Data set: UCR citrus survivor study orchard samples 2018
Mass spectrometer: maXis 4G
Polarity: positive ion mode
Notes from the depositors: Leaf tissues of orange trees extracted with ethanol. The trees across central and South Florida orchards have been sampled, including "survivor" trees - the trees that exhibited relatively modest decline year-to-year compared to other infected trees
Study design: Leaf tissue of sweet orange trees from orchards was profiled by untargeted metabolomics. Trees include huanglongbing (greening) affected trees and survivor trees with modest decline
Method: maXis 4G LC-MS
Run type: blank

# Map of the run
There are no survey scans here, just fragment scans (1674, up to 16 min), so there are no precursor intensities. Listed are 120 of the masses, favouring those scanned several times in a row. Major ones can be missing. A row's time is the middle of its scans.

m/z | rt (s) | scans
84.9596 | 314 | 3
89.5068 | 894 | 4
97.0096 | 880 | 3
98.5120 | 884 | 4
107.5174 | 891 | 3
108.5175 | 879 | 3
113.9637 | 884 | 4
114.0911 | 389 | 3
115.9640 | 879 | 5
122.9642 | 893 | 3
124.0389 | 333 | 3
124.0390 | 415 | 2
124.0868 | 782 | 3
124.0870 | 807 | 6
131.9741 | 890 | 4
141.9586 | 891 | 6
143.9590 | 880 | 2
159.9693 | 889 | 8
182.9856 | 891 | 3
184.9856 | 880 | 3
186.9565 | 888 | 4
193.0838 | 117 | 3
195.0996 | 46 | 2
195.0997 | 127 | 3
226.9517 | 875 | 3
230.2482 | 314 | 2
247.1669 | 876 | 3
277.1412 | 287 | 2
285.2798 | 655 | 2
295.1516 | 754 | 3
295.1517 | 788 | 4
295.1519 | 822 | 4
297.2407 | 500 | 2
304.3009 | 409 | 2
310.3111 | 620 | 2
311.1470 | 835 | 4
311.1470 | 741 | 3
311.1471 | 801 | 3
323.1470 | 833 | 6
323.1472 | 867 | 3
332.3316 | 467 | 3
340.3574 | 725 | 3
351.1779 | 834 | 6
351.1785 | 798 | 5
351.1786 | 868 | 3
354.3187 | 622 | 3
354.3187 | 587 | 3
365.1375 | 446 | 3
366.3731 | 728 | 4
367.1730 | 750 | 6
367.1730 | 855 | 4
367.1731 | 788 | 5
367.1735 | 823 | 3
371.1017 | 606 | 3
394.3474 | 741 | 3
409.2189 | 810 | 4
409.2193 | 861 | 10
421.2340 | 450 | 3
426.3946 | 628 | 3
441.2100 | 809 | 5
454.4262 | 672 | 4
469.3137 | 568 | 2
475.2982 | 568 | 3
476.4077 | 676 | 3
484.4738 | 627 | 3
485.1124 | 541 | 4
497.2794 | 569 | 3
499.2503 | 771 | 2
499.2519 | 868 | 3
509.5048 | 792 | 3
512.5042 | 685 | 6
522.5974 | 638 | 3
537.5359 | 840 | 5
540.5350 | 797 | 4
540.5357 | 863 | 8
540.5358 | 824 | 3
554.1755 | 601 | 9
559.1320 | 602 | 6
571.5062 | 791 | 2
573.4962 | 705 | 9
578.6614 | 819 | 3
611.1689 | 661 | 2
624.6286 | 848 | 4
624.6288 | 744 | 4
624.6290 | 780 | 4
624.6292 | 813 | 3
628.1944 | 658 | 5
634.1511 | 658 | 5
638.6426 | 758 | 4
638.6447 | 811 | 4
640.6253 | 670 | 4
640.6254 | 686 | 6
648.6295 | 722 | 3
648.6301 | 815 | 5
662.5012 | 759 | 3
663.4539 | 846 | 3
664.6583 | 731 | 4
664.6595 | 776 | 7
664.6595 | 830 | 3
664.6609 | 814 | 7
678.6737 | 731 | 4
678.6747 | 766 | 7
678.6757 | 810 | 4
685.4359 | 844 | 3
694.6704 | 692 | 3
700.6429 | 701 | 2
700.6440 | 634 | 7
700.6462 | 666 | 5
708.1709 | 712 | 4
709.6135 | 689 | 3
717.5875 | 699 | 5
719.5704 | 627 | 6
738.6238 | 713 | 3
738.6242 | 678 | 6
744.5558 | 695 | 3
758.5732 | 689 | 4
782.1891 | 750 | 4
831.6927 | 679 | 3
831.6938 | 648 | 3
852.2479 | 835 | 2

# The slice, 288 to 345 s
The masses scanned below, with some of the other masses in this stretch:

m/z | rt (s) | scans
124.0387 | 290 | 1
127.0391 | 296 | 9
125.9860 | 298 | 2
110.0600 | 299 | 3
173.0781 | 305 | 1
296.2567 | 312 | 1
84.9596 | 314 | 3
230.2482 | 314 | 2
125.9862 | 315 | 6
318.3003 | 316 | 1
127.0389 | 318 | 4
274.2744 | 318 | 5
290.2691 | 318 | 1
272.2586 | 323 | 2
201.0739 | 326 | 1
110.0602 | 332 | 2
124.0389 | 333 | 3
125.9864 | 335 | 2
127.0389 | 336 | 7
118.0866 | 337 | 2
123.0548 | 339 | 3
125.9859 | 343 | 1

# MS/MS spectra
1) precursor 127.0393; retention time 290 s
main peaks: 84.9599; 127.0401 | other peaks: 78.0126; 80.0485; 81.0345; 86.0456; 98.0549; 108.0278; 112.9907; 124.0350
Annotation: Precursor loses CH2O2 to 81.0345. No formula scored well. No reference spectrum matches.

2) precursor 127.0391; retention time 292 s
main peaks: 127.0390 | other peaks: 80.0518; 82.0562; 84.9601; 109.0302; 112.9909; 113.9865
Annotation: Best ion formula, uncertain: C6H7O3+.

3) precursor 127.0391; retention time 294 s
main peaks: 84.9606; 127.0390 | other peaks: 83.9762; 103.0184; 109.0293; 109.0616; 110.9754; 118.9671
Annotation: Best ion formula, uncertain: C6H7O3+.

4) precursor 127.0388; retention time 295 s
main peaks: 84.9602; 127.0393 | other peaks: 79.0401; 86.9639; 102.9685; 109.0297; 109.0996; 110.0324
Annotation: Best ion formula, uncertain: C6H7O3+. This scan alone may not settle the call.

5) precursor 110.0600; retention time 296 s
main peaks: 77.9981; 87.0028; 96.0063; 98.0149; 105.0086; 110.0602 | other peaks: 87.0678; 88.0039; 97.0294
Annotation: Best ion formula, uncertain: C6H8NO+. Some main peaks are unassigned, so the spectrum may be mixed.

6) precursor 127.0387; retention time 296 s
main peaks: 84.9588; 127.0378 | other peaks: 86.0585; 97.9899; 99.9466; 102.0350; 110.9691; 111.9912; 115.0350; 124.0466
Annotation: Best ion formula, uncertain: C6H7O3+. This scan alone may not settle the call.

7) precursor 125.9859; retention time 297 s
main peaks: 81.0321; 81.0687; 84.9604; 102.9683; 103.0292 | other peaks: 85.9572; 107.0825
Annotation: Likely inorganic or metal-containing ion. This scan alone may not settle the call. Estimated probability 0.53.

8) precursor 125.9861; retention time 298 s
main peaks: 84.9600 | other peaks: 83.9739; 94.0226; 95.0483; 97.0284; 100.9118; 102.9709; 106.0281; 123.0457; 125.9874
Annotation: Likely inorganic or metal-containing ion. This scan alone may not settle the call. Estimated probability 0.73.

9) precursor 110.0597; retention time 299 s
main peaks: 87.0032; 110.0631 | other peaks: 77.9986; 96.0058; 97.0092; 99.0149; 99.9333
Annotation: Best ion formula, uncertain: C6H8NO+. Some main peaks are unassigned, so the spectrum may be mixed.

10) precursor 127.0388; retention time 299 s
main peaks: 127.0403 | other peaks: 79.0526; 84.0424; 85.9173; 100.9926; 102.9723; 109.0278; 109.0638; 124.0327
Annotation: Ion formula C6H7O3+; adduct and structure open.

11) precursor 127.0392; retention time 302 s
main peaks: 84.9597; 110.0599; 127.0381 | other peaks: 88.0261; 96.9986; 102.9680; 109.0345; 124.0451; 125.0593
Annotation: Best ion formula, uncertain: C6H7O3+. This scan alone may not settle the call.

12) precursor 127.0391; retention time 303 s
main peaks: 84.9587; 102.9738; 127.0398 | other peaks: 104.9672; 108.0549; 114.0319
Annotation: Best ion formula, uncertain: C6H7O3+. This scan alone may not settle the call.

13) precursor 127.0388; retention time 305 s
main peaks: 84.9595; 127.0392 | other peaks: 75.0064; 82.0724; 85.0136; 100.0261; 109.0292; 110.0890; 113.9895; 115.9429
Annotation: Best ion formula, uncertain: C6H7O3+.

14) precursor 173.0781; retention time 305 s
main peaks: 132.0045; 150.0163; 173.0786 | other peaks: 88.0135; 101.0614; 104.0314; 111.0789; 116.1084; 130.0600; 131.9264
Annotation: Best ion formula, uncertain: C6H14NaO4+. The call may need more than this one scan. Some main peaks are unassigned, so the spectrum may be mixed.

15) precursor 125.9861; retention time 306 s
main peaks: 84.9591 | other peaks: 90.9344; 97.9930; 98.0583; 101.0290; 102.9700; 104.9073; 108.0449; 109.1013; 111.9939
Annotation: Reads as calcium adduct ion (CaC3H4NO2+). Estimated probability 0.65.

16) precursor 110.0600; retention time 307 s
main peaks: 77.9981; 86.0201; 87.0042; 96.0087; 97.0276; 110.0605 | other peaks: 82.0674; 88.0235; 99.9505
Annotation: Best ion formula, uncertain: C6H8NO+. The call may need more than this one scan. Some main peaks are unassigned, so the spectrum may be mixed.

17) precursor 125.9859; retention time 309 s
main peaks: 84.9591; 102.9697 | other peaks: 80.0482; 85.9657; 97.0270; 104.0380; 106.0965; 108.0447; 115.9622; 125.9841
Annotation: Likely inorganic or metal-containing ion. Estimated probability 0.80.

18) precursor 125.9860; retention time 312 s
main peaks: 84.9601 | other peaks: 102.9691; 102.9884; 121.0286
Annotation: Likely inorganic or metal-containing ion. This scan alone may not settle the call. Estimated probability 0.78.

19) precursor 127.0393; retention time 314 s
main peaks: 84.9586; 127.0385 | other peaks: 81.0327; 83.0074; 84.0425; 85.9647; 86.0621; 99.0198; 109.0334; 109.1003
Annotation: Best ion formula, uncertain: C6H7O3+.

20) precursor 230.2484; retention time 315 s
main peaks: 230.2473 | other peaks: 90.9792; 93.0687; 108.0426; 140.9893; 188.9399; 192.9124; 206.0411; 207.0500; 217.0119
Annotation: Best ion formula, uncertain: C14H32NO+.

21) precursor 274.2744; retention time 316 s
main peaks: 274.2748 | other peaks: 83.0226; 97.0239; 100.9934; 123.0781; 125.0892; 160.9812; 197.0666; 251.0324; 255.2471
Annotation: Best ion formula, uncertain: C16H36NO2+.

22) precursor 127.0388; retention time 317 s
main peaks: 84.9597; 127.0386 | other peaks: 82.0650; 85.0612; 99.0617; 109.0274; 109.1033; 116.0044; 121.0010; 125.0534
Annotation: Best ion formula, uncertain: C6H7O3+.

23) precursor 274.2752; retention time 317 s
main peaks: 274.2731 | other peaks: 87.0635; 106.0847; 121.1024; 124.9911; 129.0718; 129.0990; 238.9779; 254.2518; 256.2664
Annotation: Best ion formula, uncertain: C16H36NO2+. This scan alone may not settle the call.

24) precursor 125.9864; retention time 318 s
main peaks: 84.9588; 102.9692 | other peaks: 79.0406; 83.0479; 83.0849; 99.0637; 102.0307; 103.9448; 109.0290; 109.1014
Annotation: Likely inorganic or metal-containing ion. Estimated probability 0.80.

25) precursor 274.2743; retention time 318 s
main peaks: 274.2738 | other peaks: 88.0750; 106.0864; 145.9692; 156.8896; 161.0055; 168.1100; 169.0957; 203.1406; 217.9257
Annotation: Ion formula C16H36NO2+; adduct and structure open.

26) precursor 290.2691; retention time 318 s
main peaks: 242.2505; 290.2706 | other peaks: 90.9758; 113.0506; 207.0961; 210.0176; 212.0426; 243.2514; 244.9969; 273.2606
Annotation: Ion formula C16H36NO3+; adduct and structure open. Another ion of the same compound would help confirm this.

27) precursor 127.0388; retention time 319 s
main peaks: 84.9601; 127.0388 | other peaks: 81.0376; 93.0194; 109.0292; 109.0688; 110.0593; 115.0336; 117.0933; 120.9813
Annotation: Best ion formula, uncertain: C6H7O3+.

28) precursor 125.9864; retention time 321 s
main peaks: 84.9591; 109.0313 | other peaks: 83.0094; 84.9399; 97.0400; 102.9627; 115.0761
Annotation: Likely inorganic or metal-containing ion. This scan alone may not settle the call. Estimated probability 0.78.

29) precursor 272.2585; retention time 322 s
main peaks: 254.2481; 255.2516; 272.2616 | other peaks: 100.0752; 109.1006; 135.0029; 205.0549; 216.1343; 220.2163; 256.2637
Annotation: Precursor loses H2O to 254.2481. No formula scored well. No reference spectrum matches.

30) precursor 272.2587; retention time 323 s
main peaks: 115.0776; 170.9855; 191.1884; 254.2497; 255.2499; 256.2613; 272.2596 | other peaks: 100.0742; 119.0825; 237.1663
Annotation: Ion formula C16H34NO2+; adduct and structure open.

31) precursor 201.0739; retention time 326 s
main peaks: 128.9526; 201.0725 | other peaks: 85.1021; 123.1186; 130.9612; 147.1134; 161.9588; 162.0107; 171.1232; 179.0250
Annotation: No formula scored well. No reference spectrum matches.

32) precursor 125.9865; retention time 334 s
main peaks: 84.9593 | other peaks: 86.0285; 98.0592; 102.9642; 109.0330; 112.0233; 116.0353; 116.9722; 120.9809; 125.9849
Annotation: Likely inorganic or metal-containing ion. This scan alone may not settle the call. Estimated probability 0.78.

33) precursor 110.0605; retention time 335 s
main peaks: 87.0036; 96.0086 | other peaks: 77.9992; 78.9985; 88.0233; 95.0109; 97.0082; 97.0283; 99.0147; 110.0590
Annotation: Best ion formula, uncertain: C6H8NO+. The call may need more than this one scan. Some main peaks are unassigned, so the spectrum may be mixed.

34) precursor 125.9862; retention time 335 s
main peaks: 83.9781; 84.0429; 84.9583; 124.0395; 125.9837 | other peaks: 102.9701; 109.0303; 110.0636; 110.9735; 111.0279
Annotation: Likely inorganic or metal-containing ion. This scan alone may not settle the call. Estimated probability 0.73.

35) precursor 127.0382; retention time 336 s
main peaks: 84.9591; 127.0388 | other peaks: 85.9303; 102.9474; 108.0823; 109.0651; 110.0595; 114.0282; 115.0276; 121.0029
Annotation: Best ion formula, uncertain: C6H7O3+. This scan alone may not settle the call.

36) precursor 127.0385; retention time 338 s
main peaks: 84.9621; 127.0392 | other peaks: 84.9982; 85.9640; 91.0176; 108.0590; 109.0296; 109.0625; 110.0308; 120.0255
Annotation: Best ion formula, uncertain: C6H7O3+. This scan alone may not settle the call.

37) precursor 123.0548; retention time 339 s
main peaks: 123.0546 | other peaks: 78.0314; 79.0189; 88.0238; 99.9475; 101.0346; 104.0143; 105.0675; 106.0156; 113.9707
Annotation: Best ion formula, uncertain: C6H7N2O+. This scan alone may not settle the call.

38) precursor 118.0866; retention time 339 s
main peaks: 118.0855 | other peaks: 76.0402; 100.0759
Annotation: Best ion formula, uncertain: C5H12NO2+. This scan alone may not settle the call. Estimated probability 0.81.
Annotated peaks: 76.0402 C2H6NO2+ loss of C3H6; 100.0759 C5H10NO+ loss of H2O; 118.0855 C5H12NO2+ precursor

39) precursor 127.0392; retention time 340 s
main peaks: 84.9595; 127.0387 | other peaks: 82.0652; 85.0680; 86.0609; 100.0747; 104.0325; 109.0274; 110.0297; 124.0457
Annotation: Best ion formula, uncertain: C6H7O3+.

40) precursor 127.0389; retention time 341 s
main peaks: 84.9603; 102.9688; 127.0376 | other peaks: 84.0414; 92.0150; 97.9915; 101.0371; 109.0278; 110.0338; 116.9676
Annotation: Best ion formula, uncertain: C6H7O3+.

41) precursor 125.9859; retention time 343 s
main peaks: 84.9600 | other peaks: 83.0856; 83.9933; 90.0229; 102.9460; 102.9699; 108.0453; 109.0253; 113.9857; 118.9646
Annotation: Reads as calcium adduct ion (CaC3H4NO2+). Estimated probability 0.65.

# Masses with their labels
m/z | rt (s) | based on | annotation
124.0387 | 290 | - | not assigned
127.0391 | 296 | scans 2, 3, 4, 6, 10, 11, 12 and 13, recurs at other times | tentatively C6H7O3+ (perhaps background, or a peak's tail)
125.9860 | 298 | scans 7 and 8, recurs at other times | probably an inorganic or metal-containing ion (perhaps background, or a peak's tail)
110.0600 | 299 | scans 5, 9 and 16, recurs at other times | tentatively C6H8NO+ (the spectrum may be mixed) (perhaps background, or a peak's tail)
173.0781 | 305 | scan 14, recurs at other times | tentatively C6H14NaO4+ (the spectrum may be mixed) (perhaps background, or a peak's tail)
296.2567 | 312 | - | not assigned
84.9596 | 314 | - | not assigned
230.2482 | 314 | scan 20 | tentatively C14H32NO+
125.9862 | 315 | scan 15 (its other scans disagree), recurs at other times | probably a calcium adduct ion (perhaps background, or a peak's tail)
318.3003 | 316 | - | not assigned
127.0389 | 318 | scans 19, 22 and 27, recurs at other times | tentatively C6H7O3+ (perhaps background, or a peak's tail)
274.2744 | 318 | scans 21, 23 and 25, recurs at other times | tentatively C16H36NO2+ (perhaps background, or a peak's tail)
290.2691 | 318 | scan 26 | probably C16H36NO3+
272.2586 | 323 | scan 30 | probably C16H34NO2+
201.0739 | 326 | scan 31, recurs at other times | not assigned (perhaps background, or a peak's tail)
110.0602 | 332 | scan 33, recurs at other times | tentatively C6H8NO+ (the spectrum may be mixed) (perhaps background, or a peak's tail)
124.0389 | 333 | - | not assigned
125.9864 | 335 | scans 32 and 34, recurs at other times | probably an inorganic or metal-containing ion (perhaps background, or a peak's tail)
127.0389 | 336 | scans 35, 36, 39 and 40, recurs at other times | tentatively C6H7O3+ (perhaps background, or a peak's tail)
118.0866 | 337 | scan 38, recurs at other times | tentatively C5H12NO2+ (perhaps background, or a peak's tail)
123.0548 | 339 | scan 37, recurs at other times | tentatively C6H7N2O+ (perhaps background, or a peak's tail)
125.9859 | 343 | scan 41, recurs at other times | probably a calcium adduct ion (perhaps background, or a peak's tail)